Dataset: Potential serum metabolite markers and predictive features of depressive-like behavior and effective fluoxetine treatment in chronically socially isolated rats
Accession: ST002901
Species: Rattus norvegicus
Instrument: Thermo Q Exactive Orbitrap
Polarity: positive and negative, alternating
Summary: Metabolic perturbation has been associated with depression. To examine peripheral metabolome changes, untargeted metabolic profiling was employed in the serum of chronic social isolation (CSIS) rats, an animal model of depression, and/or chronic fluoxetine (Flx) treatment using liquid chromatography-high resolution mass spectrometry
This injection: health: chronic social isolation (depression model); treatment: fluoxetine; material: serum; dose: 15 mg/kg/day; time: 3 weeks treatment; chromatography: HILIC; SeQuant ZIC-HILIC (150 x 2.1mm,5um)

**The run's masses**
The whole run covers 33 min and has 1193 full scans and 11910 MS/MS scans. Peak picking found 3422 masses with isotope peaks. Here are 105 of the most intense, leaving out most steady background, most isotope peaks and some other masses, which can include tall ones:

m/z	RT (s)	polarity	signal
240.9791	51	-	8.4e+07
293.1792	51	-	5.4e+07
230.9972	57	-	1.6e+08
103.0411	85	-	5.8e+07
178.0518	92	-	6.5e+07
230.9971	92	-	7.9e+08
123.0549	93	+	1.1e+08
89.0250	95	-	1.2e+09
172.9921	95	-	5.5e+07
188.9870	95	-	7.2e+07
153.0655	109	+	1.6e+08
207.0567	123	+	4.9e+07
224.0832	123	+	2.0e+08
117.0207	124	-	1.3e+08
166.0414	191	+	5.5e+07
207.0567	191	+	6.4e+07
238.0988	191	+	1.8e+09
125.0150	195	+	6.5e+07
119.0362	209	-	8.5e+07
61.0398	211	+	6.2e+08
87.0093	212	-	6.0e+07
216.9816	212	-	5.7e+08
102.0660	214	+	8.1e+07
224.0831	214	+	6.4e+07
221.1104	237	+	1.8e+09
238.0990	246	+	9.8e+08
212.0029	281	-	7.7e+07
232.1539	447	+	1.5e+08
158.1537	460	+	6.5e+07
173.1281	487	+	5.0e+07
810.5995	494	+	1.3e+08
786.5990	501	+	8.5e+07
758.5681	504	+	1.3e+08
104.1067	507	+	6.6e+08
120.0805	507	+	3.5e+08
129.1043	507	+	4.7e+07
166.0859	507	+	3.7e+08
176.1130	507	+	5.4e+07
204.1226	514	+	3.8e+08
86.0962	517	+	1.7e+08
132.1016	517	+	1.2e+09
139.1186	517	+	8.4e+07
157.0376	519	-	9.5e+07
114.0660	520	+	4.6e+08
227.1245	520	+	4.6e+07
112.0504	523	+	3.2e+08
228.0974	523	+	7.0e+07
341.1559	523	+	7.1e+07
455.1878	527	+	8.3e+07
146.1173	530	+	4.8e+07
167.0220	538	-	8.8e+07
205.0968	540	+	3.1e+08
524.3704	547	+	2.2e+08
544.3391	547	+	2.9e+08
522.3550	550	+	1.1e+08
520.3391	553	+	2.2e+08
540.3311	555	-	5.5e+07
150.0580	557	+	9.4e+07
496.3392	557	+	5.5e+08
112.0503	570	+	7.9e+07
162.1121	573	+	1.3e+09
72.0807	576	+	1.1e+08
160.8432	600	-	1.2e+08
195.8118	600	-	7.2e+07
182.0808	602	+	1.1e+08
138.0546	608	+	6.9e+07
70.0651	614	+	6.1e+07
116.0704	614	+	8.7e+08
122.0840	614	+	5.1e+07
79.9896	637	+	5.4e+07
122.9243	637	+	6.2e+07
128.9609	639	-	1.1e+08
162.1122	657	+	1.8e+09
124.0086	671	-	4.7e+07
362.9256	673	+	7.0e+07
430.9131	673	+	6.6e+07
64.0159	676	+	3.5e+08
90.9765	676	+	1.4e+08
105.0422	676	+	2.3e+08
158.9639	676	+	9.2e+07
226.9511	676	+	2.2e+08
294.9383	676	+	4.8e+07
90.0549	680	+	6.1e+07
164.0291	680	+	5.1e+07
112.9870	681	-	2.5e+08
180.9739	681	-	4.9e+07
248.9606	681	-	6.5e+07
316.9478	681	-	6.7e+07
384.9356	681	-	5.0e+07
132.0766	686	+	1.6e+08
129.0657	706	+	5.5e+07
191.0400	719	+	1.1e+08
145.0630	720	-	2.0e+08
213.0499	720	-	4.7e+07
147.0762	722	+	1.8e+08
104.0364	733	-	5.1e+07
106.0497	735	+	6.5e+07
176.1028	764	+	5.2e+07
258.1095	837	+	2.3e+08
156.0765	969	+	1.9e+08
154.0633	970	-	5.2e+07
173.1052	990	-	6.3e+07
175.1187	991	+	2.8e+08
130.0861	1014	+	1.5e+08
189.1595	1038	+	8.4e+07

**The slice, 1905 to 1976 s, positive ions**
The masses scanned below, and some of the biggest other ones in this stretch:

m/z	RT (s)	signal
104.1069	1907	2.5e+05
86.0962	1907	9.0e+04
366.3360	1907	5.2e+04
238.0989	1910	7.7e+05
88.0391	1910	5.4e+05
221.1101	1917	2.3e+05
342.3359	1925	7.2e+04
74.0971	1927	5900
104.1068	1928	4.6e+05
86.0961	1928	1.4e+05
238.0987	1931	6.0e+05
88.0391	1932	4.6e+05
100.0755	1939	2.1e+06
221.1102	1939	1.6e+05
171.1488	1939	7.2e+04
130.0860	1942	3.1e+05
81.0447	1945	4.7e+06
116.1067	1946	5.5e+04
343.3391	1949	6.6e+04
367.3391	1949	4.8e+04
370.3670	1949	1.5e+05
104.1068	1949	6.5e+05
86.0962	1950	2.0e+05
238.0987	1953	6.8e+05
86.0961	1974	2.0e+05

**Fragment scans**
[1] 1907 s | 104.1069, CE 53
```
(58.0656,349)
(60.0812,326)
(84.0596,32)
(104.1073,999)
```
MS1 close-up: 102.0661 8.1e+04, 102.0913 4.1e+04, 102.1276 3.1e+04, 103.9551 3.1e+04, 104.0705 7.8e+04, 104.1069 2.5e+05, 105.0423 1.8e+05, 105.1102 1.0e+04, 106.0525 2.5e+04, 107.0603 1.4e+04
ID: Composition C5H14NO+; not identified further. Class: Organonitrogen compounds.
Peak assignments:
  58.0656 = C3H8N+
  60.0812 = C3H10N+
  104.1073 = C5H14NO+ precursor

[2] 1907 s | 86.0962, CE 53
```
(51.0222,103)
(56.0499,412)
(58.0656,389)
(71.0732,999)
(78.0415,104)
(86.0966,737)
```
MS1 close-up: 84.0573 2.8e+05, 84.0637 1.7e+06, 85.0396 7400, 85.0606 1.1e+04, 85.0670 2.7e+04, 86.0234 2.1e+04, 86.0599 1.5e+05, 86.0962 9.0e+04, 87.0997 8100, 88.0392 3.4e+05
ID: Composition C5H12N+; not identified further. Class: Organonitrogen compounds.
Peak assignments:
  56.0499 = C3H6N+
  58.0656 = C3H8N+
  86.0966 = C5H12N+ precursor

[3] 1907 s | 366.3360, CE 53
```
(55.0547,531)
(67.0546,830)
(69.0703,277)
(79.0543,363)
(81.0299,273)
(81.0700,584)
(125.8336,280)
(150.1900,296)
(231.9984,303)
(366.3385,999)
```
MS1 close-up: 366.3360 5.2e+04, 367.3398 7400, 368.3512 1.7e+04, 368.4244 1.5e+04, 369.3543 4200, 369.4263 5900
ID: Composition C23H44NO2+; not identified further.
Peak assignments:
  55.0547 = C4H7+
  67.0546 = C5H7+
  69.0703 = C5H9+
  79.0543 = C6H7+
  81.0700 = C6H9+
  366.3385 = C23H44NO2+ precursor

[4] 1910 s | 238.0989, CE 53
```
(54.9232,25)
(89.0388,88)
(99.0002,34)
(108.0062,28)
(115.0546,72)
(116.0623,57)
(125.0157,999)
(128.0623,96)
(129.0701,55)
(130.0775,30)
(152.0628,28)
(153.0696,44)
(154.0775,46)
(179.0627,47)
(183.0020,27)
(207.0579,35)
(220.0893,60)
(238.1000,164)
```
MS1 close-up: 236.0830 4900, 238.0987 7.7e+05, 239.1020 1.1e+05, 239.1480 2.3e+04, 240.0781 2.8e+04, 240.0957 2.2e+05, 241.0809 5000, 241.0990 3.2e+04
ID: Composition C13H17ClNO+; not identified further.
Peak assignments:
  89.0388 = C7H5+
  115.0546 = C9H7+
  125.0157 = C7H6Cl+
  129.0701 = C10H9+
  179.0627 = C11H12Cl+
  220.0893 = C13H15ClN+
  238.1000 = C13H17ClNO+ precursor

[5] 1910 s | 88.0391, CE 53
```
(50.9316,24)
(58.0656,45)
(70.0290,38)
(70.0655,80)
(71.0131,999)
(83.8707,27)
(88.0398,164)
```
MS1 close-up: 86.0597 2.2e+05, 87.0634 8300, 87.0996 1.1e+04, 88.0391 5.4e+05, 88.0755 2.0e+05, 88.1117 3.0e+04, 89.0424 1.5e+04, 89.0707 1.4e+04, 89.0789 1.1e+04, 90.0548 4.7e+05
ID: Composition C3H6NO2+; not identified further.
Peak assignments:
  71.0131 = C3H3O2+
  88.0398 = C3H6NO2+ precursor

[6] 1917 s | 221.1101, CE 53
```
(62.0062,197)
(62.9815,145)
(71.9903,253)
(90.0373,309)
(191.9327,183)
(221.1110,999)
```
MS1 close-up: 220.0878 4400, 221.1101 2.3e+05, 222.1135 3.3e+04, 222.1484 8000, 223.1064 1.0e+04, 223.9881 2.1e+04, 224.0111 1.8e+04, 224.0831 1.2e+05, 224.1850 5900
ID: C12H16N2S, seen as [M+H]+; assigned to Xylazine, Cc1cccc(C)c1NC1=NCCCS1. Class: Benzene and substituted derivatives.
Structure candidates for C12H16N2S [M+H]+, most likely first:
  Xylazine, Cc1cccc(C)c1NC1=NCCCS1, p=0.96
  not listed, p=0.04
Peak assignments:
  62.0062 = CH4NS+
  71.9903 = C2H2NS+
  90.0373 = C3H8NS+
  221.1110 = C12H17N2S+ precursor

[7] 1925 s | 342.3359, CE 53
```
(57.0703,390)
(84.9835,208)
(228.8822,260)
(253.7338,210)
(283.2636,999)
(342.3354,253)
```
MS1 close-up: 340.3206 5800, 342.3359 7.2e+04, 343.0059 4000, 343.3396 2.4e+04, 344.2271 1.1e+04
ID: Composition C21H44NO2+; not identified further.
Structure candidates for C21H44NO2 [M]+, most likely first:
  hexadecanoylcholine, CCCCCCCCCCCCCCCC(=O)OCC[N+](C)(C)C, p=0.35
  not listed, p=0.65
Peak assignments:
  57.0703 = C4H9+
  283.2636 = C18H35O2+
  342.3354 = C21H44NO2+ precursor

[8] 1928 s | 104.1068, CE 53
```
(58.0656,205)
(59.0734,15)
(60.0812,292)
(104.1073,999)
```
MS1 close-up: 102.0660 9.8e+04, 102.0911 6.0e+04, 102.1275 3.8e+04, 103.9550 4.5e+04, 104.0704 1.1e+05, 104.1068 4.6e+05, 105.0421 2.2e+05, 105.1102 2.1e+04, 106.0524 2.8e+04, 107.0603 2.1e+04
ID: C5H14NO, seen as [M]+; assigned to Choline, C[N+](C)(C)CCO. Class: Organonitrogen compounds.
Structure candidates for C5H14NO [M]+, most likely first:
  Choline, C[N+](C)(C)CCO, p=0.92
  not listed, p=0.08
Peak assignments:
  58.0656 = C3H8N+ dimethyliminium
  60.0812 = C3H10N+ protonated trimethylamine
  104.1073 = C5H14NO+ precursor

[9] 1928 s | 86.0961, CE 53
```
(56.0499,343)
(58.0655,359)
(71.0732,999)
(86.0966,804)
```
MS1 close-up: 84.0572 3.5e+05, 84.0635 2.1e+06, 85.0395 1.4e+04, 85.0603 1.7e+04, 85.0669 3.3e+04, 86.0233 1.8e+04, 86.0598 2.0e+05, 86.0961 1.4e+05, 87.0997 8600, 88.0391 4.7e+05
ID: Composition C5H12N+; not identified further. Class: Organonitrogen compounds.
Peak assignments:
  56.0499 = C3H6N+
  58.0655 = C3H8N+
  86.0966 = C5H12N+ precursor

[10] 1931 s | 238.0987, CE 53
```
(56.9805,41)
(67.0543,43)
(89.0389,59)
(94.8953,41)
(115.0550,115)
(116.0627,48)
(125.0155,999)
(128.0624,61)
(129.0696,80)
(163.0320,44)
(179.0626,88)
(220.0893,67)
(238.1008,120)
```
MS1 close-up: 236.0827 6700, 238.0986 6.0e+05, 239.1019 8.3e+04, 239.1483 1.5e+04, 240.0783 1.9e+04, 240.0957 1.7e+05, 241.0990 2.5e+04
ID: Level 3: C13H16ClNO | [M+H]+ | Ketamine or isomer | C1CCCC(NC)(c2ccccc2Cl)C1=O.
Peak assignments:
  67.0543 = C5H7+
  89.0389 = C7H5+
  115.0550 = C9H7+
  125.0155 = C7H6Cl+
  129.0696 = C10H9+
  163.0320 = C10H8Cl+
  238.1008 = C13H17ClNO+ precursor

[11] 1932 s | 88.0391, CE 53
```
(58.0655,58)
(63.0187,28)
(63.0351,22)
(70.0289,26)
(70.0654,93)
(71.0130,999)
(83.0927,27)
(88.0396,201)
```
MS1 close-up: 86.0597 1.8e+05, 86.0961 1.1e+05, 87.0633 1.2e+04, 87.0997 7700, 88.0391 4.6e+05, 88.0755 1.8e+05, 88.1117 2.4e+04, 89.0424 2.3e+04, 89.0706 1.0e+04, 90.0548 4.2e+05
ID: Composition C3H6NO2+; not identified further.
Peak assignments:
  71.0130 = C3H3O2+
  88.0396 = C3H6NO2+ precursor

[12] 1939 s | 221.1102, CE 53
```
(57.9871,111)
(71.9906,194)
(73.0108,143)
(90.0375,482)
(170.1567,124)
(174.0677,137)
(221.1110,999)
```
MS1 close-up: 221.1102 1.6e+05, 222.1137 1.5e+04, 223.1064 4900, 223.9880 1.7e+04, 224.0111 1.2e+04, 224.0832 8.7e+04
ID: Xylazine, Cc1cccc(C)c1NC1=NCCCS1 or a close isomer (C12H16N2S, [M+H]+). Class: Benzene and substituted derivatives.
Structure candidates for C12H16N2S [M+H]+, most likely first:
  Xylazine, Cc1cccc(C)c1NC1=NCCCS1, p=0.42
  N-(2,4-dimethylphenyl)-5,6-dihydro-4H-1,3-thiazin-2-amine, Cc1ccc(NC2=NCCCS2)c(C)c1, p=0.04
  not listed, p=0.54
Peak assignments:
  71.9906 = C2H2NS+
  73.0108 = C3H5S+
  90.0375 = C3H8NS+
  221.1110 = C12H17N2S+ precursor

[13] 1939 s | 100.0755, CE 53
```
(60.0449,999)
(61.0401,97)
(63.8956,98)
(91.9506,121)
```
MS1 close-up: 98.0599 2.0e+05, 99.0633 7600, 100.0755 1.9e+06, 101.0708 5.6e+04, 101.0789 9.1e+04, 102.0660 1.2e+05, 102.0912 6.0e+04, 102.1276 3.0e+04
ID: Composition C5H10NO+; not identified further.
Peak assignments:
  60.0449 = C2H6NO+

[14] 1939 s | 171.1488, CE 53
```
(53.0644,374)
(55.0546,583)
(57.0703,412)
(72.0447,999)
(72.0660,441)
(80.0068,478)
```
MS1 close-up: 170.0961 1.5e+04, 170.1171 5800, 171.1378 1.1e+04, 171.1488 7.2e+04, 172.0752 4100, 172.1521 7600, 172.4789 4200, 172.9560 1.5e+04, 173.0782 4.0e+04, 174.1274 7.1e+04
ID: Composition C9H19N2O+; not identified further.
Structure candidates for C9H18N2O [M+H]+, most likely first:
  3-Cyclohexyl-1,1-dimethylurea, CN(C)C(=O)NC1CCCCC1, p=0.11
  not listed, p=0.89
Peak assignments:
  55.0546 = C4H7+
  57.0703 = C4H9+
  72.0447 = C3H6NO+

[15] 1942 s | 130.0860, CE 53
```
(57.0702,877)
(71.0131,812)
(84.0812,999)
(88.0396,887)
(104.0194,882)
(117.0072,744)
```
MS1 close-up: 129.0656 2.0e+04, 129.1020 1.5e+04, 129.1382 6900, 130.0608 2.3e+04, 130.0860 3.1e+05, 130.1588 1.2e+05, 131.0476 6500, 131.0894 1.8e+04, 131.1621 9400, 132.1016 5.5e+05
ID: Composition C6H12NO2+; not identified further.
Peak assignments:
  57.0702 = C4H9+
  71.0131 = C3H3O2+
  84.0812 = C5H10N+
  88.0396 = C3H6NO2+

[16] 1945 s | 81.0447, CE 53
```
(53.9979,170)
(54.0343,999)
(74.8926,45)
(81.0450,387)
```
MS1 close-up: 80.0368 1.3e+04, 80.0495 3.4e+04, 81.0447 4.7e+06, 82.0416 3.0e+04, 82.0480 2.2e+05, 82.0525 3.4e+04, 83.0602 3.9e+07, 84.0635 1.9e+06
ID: Composition C4H5N2+; not identified further.
Structure candidates for C4H4N2 [M+H]+, most likely first:
  Pyrimidine, c1cncnc1, p=0.07
  Pyrazine, c1cnccn1, p=0.07
  not listed, p=0.86
Peak assignments:
  54.0343 = C3H4N+
  81.0450 = C4H5N2+ precursor

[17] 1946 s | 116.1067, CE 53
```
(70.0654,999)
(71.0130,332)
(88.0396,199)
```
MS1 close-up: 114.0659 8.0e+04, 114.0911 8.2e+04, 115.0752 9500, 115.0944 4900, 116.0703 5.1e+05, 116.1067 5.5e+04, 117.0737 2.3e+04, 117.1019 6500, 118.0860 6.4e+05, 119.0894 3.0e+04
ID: Composition C6H14NO+; not identified further.
Peak assignments:
  70.0654 = C4H8N+

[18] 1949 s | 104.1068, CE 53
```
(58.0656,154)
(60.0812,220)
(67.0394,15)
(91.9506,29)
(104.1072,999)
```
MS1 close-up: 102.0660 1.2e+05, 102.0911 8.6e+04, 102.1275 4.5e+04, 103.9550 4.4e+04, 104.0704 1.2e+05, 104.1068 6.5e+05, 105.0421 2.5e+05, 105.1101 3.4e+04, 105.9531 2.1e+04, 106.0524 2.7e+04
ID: Composition C5H14NO+; not identified further. Class: Organonitrogen compounds.
Peak assignments:
  58.0656 = C3H8N+
  60.0812 = C3H10N+
  104.1072 = C5H14NO+ precursor

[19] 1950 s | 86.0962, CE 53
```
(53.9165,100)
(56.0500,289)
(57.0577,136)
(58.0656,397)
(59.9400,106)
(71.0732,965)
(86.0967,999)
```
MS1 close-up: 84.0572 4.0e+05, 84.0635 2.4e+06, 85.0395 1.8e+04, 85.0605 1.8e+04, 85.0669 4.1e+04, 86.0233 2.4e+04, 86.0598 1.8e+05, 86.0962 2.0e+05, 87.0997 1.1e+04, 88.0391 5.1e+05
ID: Composition C5H12N+; not identified further. Class: Organonitrogen compounds.
Peak assignments:
  56.0500 = C3H6N+
  58.0656 = C3H8N+
  86.0967 = C5H12N+ precursor

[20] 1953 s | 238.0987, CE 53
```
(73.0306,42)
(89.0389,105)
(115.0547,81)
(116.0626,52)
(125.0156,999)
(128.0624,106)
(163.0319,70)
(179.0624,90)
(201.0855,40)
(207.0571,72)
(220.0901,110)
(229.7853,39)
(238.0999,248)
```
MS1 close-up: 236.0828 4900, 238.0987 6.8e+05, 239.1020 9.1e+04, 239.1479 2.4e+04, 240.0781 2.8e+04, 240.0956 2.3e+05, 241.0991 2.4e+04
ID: Tentative: Ketamine (C13H16ClNO, [M+H]+), CNC1(c2ccccc2Cl)CCCCC1=O, or a close isomer.
Peak assignments:
  115.0547 = C9H7+
  125.0156 = C7H6Cl+
  128.0624 = C10H8+•
  163.0319 = C10H8Cl+
  179.0624 = C11H12Cl+
  207.0571 = C12H12ClO+
  220.0901 = C13H15ClN+
  238.0999 = C13H17ClNO+ precursor

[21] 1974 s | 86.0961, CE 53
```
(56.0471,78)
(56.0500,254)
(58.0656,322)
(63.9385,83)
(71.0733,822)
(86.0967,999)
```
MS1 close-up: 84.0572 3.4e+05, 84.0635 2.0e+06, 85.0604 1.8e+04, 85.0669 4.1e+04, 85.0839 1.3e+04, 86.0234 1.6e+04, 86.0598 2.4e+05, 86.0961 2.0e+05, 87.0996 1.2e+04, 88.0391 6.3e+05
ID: Ion C5H12N+, likely [M+H]+ of C5H11N; structure open. The spectrum may be mixed.
Structure candidates, most likely first:
  diethyl(methanidylidene)azanium, [CH-]=[N+](CC)CC as [M+H]+, p=0.38
  n,n,n-trimethylethenaminium, C=C[N+](C)(C)C as [M]+, p=0.04
  not listed, p=0.58
Peak assignments:
  56.0500 = C3H6N+
  58.0656 = C3H8N+
  86.0967 = C5H12N+ precursor

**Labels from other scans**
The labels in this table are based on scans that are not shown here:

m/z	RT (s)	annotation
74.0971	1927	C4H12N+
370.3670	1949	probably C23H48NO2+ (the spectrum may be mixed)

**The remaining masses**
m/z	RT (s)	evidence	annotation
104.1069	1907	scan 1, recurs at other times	C5H14NO+ (perhaps background, or a peak's tail)
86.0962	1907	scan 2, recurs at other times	C5H12N+ (perhaps background, or a peak's tail)
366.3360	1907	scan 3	C23H44NO2+
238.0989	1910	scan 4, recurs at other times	C13H17ClNO+ (perhaps background, or a peak's tail)
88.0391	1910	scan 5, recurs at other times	C3H6NO2+ (perhaps background, or a peak's tail)
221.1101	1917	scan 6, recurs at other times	Xylazine, C12H16N2S [M+H]+ (perhaps background, or a peak's tail)
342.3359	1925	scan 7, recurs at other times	C21H44NO2+ (perhaps background, or a peak's tail)
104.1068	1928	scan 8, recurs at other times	Choline, C5H14NO [M]+ (perhaps background, or a peak's tail)
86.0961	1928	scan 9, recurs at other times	C5H12N+ (perhaps background, or a peak's tail)
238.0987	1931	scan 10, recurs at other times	tentatively Ketamine or an isomer, C13H16ClNO [M+H]+ (perhaps background, or a peak's tail)
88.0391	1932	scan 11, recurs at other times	C3H6NO2+ (perhaps background, or a peak's tail)
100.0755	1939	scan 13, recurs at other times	C5H10NO+ (perhaps background, or a peak's tail)
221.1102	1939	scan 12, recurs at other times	Xylazine or an isomer, C12H16N2S [M+H]+ (perhaps background, or a peak's tail)
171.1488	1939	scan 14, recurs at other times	C9H19N2O+ (perhaps background, or a peak's tail)
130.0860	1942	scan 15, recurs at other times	C6H12NO2+ (perhaps background, or a peak's tail)
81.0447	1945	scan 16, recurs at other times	C4H5N2+ (perhaps background, or a peak's tail)
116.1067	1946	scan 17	C6H14NO+
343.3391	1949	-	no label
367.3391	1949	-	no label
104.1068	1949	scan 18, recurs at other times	C5H14NO+ (perhaps background, or a peak's tail)
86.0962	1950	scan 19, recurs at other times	C5H12N+ (perhaps background, or a peak's tail)
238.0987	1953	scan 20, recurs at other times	tentatively Ketamine or an isomer, C13H16ClNO [M+H]+ (perhaps background, or a peak's tail)
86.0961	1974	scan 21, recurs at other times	probably C5H11N [M+H]+ (the spectrum may be mixed) (perhaps background, or a peak's tail)